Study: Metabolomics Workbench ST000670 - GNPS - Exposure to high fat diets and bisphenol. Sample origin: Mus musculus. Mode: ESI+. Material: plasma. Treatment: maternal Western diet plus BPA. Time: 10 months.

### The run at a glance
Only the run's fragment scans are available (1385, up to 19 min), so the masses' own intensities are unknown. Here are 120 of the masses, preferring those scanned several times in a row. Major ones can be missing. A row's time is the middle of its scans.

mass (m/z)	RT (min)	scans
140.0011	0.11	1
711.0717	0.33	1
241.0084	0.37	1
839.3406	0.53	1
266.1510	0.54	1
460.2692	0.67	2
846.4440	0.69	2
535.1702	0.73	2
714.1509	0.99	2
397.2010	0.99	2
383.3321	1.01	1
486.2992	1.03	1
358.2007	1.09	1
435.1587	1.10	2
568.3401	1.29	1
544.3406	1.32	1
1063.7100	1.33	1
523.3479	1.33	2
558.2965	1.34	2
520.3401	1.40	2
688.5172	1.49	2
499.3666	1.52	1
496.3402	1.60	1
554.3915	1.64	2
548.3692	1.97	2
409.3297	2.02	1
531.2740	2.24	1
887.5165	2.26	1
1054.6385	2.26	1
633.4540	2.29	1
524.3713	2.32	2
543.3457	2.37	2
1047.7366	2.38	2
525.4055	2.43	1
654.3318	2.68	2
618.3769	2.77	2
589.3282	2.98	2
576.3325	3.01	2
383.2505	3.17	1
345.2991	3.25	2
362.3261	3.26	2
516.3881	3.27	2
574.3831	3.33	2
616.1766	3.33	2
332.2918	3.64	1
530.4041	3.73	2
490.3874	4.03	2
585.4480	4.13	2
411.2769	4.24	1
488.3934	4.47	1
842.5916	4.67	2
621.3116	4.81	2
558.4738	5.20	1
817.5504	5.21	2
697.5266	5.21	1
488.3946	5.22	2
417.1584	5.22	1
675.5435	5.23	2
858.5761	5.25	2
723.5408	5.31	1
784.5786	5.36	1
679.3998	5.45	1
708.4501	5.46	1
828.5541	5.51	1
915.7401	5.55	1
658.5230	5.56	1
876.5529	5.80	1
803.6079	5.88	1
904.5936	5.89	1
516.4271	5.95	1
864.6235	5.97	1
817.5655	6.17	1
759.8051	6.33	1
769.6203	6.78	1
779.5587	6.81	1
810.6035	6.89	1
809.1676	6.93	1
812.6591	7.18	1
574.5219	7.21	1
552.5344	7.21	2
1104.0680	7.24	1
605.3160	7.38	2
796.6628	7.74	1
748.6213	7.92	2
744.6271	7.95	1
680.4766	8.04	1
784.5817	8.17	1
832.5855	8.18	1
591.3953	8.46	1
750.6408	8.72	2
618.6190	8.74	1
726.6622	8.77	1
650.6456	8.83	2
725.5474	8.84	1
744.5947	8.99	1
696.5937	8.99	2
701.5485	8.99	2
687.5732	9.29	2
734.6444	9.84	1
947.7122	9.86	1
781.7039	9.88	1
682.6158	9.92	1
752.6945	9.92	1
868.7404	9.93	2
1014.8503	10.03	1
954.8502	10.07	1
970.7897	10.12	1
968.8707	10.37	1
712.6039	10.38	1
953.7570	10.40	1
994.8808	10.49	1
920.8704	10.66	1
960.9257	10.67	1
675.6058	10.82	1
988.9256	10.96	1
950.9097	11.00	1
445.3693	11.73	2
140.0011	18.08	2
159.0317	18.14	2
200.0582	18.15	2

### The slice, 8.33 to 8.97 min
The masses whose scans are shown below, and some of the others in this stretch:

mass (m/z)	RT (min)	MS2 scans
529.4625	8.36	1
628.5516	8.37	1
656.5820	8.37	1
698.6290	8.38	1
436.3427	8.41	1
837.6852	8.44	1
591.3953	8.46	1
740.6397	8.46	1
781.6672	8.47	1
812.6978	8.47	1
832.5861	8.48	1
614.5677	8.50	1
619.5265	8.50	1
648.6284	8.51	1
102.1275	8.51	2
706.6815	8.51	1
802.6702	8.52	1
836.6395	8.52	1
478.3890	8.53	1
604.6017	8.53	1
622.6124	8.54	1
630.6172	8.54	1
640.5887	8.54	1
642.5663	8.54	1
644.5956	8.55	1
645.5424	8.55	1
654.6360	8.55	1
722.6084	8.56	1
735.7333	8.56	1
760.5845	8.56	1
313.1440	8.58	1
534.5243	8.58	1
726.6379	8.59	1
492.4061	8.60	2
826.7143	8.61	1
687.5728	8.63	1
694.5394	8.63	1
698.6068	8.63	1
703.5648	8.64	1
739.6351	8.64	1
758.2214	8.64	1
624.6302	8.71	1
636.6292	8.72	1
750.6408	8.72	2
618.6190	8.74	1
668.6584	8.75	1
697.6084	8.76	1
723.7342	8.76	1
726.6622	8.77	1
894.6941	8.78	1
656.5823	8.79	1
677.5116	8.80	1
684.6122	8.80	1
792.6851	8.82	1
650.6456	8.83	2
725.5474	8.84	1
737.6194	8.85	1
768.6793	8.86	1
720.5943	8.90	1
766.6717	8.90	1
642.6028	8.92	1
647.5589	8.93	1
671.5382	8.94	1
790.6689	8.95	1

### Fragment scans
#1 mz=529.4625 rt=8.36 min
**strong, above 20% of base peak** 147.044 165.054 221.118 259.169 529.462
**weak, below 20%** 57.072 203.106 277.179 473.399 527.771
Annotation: [M+H]+ of C35H60O3; a weak lead is CCCCCCCCCCCCCCCCCCOC(=O)C=Cc1cc(C(C)(C)C)c(O)c(C(C)(C)C)c1 or something close to it. (p = 0.69). Class: Fatty Acyls.
Peaks: 529.462 C35H61O3+ (precursor) | 473.399 C31H53O3+ (loss of C4H8) | 277.179 C17H25O3+ | 259.169 C17H23O2+ | 221.118 C13H17O3+ | 203.106 C13H15O2+ | 165.054 C9H9O3+ | 147.044 C9H7O2+

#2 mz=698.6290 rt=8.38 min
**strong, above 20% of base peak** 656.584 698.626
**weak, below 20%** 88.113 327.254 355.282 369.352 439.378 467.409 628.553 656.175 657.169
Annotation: Ion formula probably C42H84NO6+. (p = 0.59).
Peaks: 698.626 C42H84NO6+ (precursor) | 656.584 C39H78NO6+ (loss of C3H6) | 628.553 C37H74NO6+ (loss of C5H10) | 467.409 C29H55O4+ | 439.378 C27H51O4+

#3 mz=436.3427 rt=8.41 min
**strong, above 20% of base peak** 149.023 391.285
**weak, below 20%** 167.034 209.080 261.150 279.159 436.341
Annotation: Ion C26H46NO4+, likely [M+NH4]+ of C26H42O4; structure open. (p = 0.88). Class: Benzene and substituted derivatives. This scan alone may not settle the call.
Peaks: 436.341 C26H46NO4+ (precursor) | 391.285 C24H39O4+ (loss of C2H7N) | 279.159 C16H23O4+ (loss of C10H23N) | 167.034 C8H7O4+ | 149.023 C8H5O3+

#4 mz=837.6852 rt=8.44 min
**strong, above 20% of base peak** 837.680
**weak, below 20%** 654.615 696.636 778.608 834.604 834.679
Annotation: Ion C47H95N2NaO6P+, likely [M+Na]+ of C47H95N2O6P; structure open. (p = 0.94).
Peaks: 837.680 C47H95N2NaO6P+ (precursor) | 778.608 C44H86NNaO6P+ (loss of C3H9N) | 696.636 C41H88NNaO3P+ (loss of C6H7NO3)

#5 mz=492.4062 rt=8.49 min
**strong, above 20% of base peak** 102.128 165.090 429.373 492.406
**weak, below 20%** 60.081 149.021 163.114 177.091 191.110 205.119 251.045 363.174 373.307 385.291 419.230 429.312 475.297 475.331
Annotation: Ion formula probably C30H54NO4+. This scan alone may not settle the call. (p = 0.78).
Peaks: 492.406 C30H54NO4+ (precursor) | 429.373 C29H49O2+ (loss of CH5NO2) | 165.090 C10H13O2+ | 102.128 C6H16N+

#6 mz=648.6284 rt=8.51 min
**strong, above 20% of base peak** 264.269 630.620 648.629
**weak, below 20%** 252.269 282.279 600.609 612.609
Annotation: Cer 18:1;O2/24:1, C42H81NO3, [M+H]+; ceramide by its class-specific fragments.
Peaks: 648.629 C42H82NO3+ (precursor) | 630.620 C42H80NO2+ (loss of H2O) | 612.609 C42H78NO+ (loss of 2 H2O) | 282.279 C18H36NO+ | 264.269 C18H34N+

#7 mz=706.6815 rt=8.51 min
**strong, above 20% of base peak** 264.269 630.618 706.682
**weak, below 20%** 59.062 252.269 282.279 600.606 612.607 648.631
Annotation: Formula candidates: C44H88N3O3+ 0.21.

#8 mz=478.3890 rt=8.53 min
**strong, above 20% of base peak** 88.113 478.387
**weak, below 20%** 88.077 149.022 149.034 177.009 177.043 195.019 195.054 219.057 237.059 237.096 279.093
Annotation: Ion formula probably C29H52NO4+. (p = 0.81). Class: Steroids and steroid derivatives. This scan alone may not settle the call.
Peaks: 478.387 C29H52NO4+ (precursor) | 88.113 C5H14N+

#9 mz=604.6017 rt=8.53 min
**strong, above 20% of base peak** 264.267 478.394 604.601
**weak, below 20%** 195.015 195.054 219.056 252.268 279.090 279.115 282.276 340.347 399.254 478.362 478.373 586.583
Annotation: Ion formula probably C40H78NO2+.

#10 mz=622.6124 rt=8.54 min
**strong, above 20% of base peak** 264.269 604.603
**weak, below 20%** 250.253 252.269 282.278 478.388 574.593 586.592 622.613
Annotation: Level 3: Cer 18:1;O2/22:0 | C40H79NO3 | [M+H]+.
Peaks: 622.613 C40H80NO3+ (precursor) | 604.603 C40H78NO2+ (loss of H2O) | 586.592 C40H76NO+ (loss of 2 H2O) | 282.278 C18H36NO+ | 264.269 C18H34N+

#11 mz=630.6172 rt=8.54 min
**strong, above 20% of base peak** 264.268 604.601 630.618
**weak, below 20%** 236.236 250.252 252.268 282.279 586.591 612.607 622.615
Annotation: Comes out with scan 6, and the two masses fit one molecule, C42H81NO3, as [M+H]+ there and [M+H-H2O]+ here. So this ion is probably C42H80NO2+.
Peaks: 630.618 C42H80NO2+ (precursor) | 612.607 C42H78NO+ (loss of H2O) | 604.601 C40H78NO2+ (loss of C2H2) | 586.591 C40H76NO+ (loss of C2H4O) | 282.279 C18H36NO+ | 264.268 C18H34N+ | 252.268 C17H34N+

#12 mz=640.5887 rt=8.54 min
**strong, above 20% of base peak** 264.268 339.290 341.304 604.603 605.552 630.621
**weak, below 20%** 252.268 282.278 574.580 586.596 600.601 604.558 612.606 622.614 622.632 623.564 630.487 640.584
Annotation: Ion formula C39H78NO5+; adduct and structure open.

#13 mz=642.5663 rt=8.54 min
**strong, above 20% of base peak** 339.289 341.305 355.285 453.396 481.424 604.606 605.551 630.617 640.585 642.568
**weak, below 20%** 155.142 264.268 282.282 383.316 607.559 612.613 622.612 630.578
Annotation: Ion formula probably C38H76NO6+. (p = 0.85). Class: Glycerolipids.
Peaks: 642.568 C38H76NO6+ (precursor) | 481.424 C30H57O4+ (loss of C8H19NO2) | 453.396 C28H53O4+ (loss of C10H23NO2) | 383.316 C23H43O4+ | 355.285 C21H39O4+ | 341.305 C21H41O3+ | 339.289 C21H39O3+ | 282.282 C18H36NO+ | 264.268 C18H34N+ | 155.142 C10H19O+

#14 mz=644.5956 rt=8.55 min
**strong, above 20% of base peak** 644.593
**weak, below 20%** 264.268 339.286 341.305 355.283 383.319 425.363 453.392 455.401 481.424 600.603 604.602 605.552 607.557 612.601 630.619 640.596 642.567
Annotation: Comes out with scan 10, and together they fit one molecule, C40H79NO3, as [M+H]+ there and [M+Na]+ here. So this ion is probably C40H79NNaO3+.

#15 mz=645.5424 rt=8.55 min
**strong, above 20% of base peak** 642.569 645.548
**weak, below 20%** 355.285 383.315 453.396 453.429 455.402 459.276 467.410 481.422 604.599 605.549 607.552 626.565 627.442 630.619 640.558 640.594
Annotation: Ion formula C39H74NaO5+; adduct and structure open. This scan alone may not settle the call.

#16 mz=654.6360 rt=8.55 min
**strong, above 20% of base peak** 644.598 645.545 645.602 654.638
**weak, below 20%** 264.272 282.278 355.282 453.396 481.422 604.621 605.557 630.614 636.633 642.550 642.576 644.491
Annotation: Likely inorganic or metal-containing ion. (p = 0.80)

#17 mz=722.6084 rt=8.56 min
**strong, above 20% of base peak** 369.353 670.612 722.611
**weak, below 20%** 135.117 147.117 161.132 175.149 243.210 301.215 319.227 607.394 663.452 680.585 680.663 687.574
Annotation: Likely the lipid CE 20:4;O2 (C47H76O4, [M+NH4]+). (p = 0.89).
Peaks: 722.611 C47H80NO4+ (precursor) | 687.574 C47H75O3+ (loss of H2O + NH3) | 369.353 C27H45+ | 319.227 C20H31O3+ | 301.215 C20H29O2+

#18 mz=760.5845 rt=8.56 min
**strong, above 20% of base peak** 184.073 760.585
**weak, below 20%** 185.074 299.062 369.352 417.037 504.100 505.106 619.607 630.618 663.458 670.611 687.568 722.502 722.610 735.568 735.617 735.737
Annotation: [M+H]+ of PC 34:1, C42H82NO8P (rule-based lipid annotation). Sum composition; the individual chains are not resolved.
Peaks: 760.585 C42H83NO8P+ (precursor) | 687.568 C40H80O6P+ (loss of C2H3NO2) | 619.607 C41H79O3+ (loss of CH4NO5P) | 369.352 C27H45+ | 184.073 C5H15NO4P+

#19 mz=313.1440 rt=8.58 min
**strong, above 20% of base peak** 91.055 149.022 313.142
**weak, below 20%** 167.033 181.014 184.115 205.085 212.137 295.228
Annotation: Likely Benzyl butyl phthalate, CCCCOC(=O)c1ccccc1C(=O)OCc1ccccc1 or a close isomer (C19H20O4, [M+H]+). (p = 0.79).
Chance of each structure for C19H20O4 [M+H]+: 0.44 Benzyl butyl phthalate, CCCCOC(=O)c1ccccc1C(=O)OCc1ccccc1 | 0.56 none of these
Peaks: 313.142 C19H21O4+ (precursor) | 205.085 C12H13O3+ (loss of C7H8O) | 167.033 C8H7O4+ (loss of C11H14) | 149.022 C8H5O3+ (loss of C11H16O) | 91.055 C7H7+

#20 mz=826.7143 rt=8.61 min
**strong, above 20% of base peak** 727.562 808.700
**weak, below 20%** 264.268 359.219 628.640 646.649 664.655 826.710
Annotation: Ion formula probably C49H96NO8+. Some main peaks are unassigned, so the spectrum may be mixed.

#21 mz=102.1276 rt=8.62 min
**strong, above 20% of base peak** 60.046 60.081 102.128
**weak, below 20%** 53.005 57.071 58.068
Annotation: Ion formula probably C6H16N+.

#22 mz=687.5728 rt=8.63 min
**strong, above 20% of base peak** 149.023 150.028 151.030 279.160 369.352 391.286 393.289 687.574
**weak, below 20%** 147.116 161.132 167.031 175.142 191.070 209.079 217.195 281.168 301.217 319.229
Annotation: Ion C47H75O3+, likely [M+H]+ of C47H74O3; structure open. (p = 0.75).
Chance of each structure for C47H74O3 [M+H]+: 0.14 CCC(CCCC(CC)C(=O)CC(=O)OC1CCC2(C)C(=CCC3C2CCC2(C)C(C(C)CCCC(C)C)CCC32)C1)CCc1ccccc1 | 0.04 CCC=CCC=CCC=CCC=CCC=CCC(CC(=O)O)OC1CCC2(C)C(=CCC3C2CCC2(C)C(C(C)CCCC(C)C)CCC32)C1 | 0.82 none of these
Peaks: 687.574 C47H75O3+ (precursor) | 369.352 C27H45+ | 319.229 C20H31O3+ | 301.217 C20H29O2+ | 217.195 C16H25+ | 191.070 C11H11O3+ | 161.132 C12H17+ | 149.023 C8H5O3+ | 147.116 C11H15+

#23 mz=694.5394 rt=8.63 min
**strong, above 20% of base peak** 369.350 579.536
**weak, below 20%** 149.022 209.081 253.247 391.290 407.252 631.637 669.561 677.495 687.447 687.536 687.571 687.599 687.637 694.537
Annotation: Ion formula C37H77NO8P+; adduct and structure open.

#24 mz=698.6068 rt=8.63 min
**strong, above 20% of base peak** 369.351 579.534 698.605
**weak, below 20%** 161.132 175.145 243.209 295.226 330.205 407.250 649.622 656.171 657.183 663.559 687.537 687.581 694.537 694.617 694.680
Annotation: Ion C45H80NO4+, likely [M+NH4]+ of C45H76O4; structure open. This scan alone may not settle the call. (p = 0.91).
Peaks: 698.605 C45H80NO4+ (precursor) | 579.534 C37H71O4+ (loss of C8H9N) | 369.351 C27H45+ | 295.226 C18H31O3+ | 161.132 C12H17+

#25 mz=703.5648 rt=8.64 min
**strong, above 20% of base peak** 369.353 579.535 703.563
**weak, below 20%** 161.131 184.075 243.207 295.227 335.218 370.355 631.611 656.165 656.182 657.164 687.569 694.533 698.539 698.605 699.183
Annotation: Elutes with scan 24, and together they fit one molecule, C45H76O4, as [M+NH4]+ there and [M+Na]+ here. That would make the ion C45H76NaO4+.
Peaks: 703.563 C45H76NaO4+ (precursor) | 369.353 C27H45+ | 335.218 C18H32NaO4+ | 295.227 C18H31O3+

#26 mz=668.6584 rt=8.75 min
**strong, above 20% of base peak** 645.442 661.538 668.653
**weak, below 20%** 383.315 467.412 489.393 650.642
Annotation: Ion formula probably C42H86NO4+. This scan alone may not settle the call. Some main peaks are unassigned, so the spectrum may be mixed.

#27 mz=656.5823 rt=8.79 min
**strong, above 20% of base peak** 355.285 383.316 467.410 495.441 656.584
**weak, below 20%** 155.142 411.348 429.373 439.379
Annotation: triacylglycerol; TG 36:0; C39H74O6; [M+NH4]+. Sum composition; the individual chains are not resolved.
Peaks: 656.584 C39H78NO6+ (precursor) | 495.441 C31H59O4+ (loss of C8H19NO2) | 467.410 C29H55O4+ (loss of C10H23NO2) | 439.379 C27H51O4+ | 383.316 C23H43O4+ | 355.285 C21H39O4+

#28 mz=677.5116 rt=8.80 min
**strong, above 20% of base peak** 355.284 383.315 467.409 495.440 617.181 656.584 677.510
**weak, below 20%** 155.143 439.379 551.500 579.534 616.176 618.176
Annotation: Appears at about the same time as scan 27, and together they fit one molecule, C39H74O6, as [M+NH4]+ there and [M+K]+ here. So this ion is probably C39H74KO6+.
Peaks: 677.510 C39H74KO6+ (precursor) | 579.534 C37H71O4+ (loss of C2H3KO2) | 495.440 C31H59O4+ (loss of C8H15KO2) | 467.409 C29H55O4+ | 439.379 C27H51O4+ | 383.315 C23H43O4+ | 355.284 C21H39O4+

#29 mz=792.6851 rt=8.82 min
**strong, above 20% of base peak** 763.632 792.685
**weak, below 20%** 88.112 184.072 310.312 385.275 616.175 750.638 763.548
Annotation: Precursor loses C3H6 to 750.638. Small ions: 88.112 C5H14N+.

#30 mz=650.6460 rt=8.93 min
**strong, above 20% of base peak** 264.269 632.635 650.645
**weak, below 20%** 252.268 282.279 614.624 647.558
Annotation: ceramide; Cer 18:1;O2/24:0; C42H83NO3; [M+H]+. Double-bond positions are not determined.
Peaks: 650.645 C42H84NO3+ (precursor) | 632.635 C42H82NO2+ (loss of H2O) | 614.624 C42H80NO+ (loss of 2 H2O) | 282.279 C18H36NO+ | 264.269 C18H34N+

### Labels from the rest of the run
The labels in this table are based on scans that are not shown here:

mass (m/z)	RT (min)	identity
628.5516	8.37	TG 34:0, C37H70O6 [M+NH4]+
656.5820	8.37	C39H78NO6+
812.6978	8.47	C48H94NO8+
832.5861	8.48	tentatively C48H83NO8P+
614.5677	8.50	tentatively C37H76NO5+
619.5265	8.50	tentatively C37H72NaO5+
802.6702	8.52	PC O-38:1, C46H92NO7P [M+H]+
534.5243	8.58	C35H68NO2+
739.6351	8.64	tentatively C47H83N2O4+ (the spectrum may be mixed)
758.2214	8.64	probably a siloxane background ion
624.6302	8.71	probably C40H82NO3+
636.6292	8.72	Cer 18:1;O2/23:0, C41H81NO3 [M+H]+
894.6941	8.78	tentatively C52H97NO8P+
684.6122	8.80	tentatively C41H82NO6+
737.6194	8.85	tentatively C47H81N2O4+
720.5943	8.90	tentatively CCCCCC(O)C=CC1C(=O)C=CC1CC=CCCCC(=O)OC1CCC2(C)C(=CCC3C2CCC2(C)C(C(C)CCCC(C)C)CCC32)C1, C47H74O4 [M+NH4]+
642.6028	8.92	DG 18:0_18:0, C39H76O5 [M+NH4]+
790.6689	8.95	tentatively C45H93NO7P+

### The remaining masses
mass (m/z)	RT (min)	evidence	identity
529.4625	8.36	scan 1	tentatively CCCCCCCCCCCCCCCCCCOC(=O)C=Cc1cc(C(C)(C)C)c(O)c(C(C)(C)C)c1 or an isomer, C35H60O3 [M+H]+, usually a lab contaminant
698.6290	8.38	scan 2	tentatively C42H84NO6+
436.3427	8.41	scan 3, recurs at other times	probably C26H42O4 [M+NH4]+ (perhaps background, or a peak's tail)
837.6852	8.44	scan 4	probably C47H95N2O6P [M+Na]+
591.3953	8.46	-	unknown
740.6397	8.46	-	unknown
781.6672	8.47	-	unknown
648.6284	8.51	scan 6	Cer 18:1;O2/24:1, C42H81NO3 [M+H]+
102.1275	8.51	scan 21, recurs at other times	tentatively C6H16N+ (perhaps background, or a peak's tail)
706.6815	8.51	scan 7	unknown
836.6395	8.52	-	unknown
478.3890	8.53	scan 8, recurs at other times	tentatively C29H52NO4+ (perhaps background, or a peak's tail)
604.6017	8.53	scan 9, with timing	probably [M+H-H2O]+ of the molecule that gives 622.6124 (Cer 18:1;O2/22:0)
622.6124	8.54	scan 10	Cer 18:1;O2/22:0, C40H79NO3 [M+H]+
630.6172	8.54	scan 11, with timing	probably [M+H-H2O]+ of the molecule that gives 648.6284 (Cer 18:1;O2/24:1)
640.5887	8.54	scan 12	probably C39H78NO5+
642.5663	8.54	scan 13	tentatively C38H76NO6+
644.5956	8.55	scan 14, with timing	probably [M+Na]+ of the molecule that gives 622.6124 (Cer 18:1;O2/22:0)
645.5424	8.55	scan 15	probably C39H74NaO5+
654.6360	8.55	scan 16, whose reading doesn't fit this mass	unknown
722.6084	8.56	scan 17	likely CE 20:4;O2, C47H76O4 [M+NH4]+
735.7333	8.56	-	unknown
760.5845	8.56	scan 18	PC 34:1, C42H82NO8P [M+H]+
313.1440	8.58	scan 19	likely Benzyl butyl phthalate or an isomer, C19H20O4 [M+H]+, usually a lab contaminant
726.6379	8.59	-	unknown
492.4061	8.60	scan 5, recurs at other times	tentatively C30H54NO4+ (perhaps background, or a peak's tail)
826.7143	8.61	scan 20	tentatively C49H96NO8+ (the spectrum may be mixed)
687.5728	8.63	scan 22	probably C47H74O3 [M+H]+
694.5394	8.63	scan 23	probably C37H77NO8P+
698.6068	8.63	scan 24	probably C45H76O4 [M+NH4]+
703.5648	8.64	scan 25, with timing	probably [M+Na]+ of the molecule that gives 698.6068 (C45H76O4)
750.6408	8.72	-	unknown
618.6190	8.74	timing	probably [M+H-H2O]+ of the molecule that gives 636.6292 (Cer 18:1;O2/23:0)
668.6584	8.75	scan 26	tentatively C42H86NO4+ (the spectrum may be mixed)
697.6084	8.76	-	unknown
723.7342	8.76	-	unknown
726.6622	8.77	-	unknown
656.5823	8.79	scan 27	TG 36:0, C39H74O6 [M+NH4]+
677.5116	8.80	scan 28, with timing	probably [M+K]+ of the molecule that gives 656.5823 (TG 36:0)
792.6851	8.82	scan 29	unknown
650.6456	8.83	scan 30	Cer 18:1;O2/24:0, C42H83NO3 [M+H]+
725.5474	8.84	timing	probably [M+Na]+ of the molecule that gives 720.5943 (C47H74O4)
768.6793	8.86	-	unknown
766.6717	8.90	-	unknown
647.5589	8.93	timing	probably [M+Na]+ of the molecule that gives 642.6028 (DG 18:0_18:0)
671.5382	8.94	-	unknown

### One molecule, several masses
- At 8.51 min, 2 masses probably come from one molecule, Cer 18:1;O2/24:1 (C42H81NO3): 648.6284 [M+H]+ and 630.6172 [M+H-H2O]+.
- At 8.54 min, 3 masses probably come from one molecule, Cer 18:1;O2/22:0 (C40H79NO3): 622.6124 [M+H]+, 644.5956 [M+Na]+ and 604.6017 [M+H-H2O]+.
- At 8.63 min, 2 masses probably come from one molecule, C45H76O4: 698.6068 [M+NH4]+ and 703.5648 [M+Na]+.
- At 8.72 min, 2 masses probably come from one molecule, Cer 18:1;O2/23:0 (C41H81NO3): 636.6292 [M+H]+ and 618.6190 [M+H-H2O]+.
- At 8.79 min, 2 masses probably come from one molecule, TG 36:0 (C39H74O6): 656.5823 [M+NH4]+ and 677.5116 [M+K]+.
- At 8.90 min, 2 masses probably come from one molecule, tentatively CCCCCC(O)C=CC1C(=O)C=CC1CC=CCCCC(=O)OC1CCC2(C)C(=CCC3C2CCC2(C)C(C(C)CCCC(C)C)CCC32)C1 (C47H74O4): 720.5943 [M+NH4]+ and 725.5474 [M+Na]+.
- At 8.92 min, 2 masses probably come from one molecule, DG 18:0_18:0 (C39H76O5): 642.6028 [M+NH4]+ and 647.5589 [M+Na]+.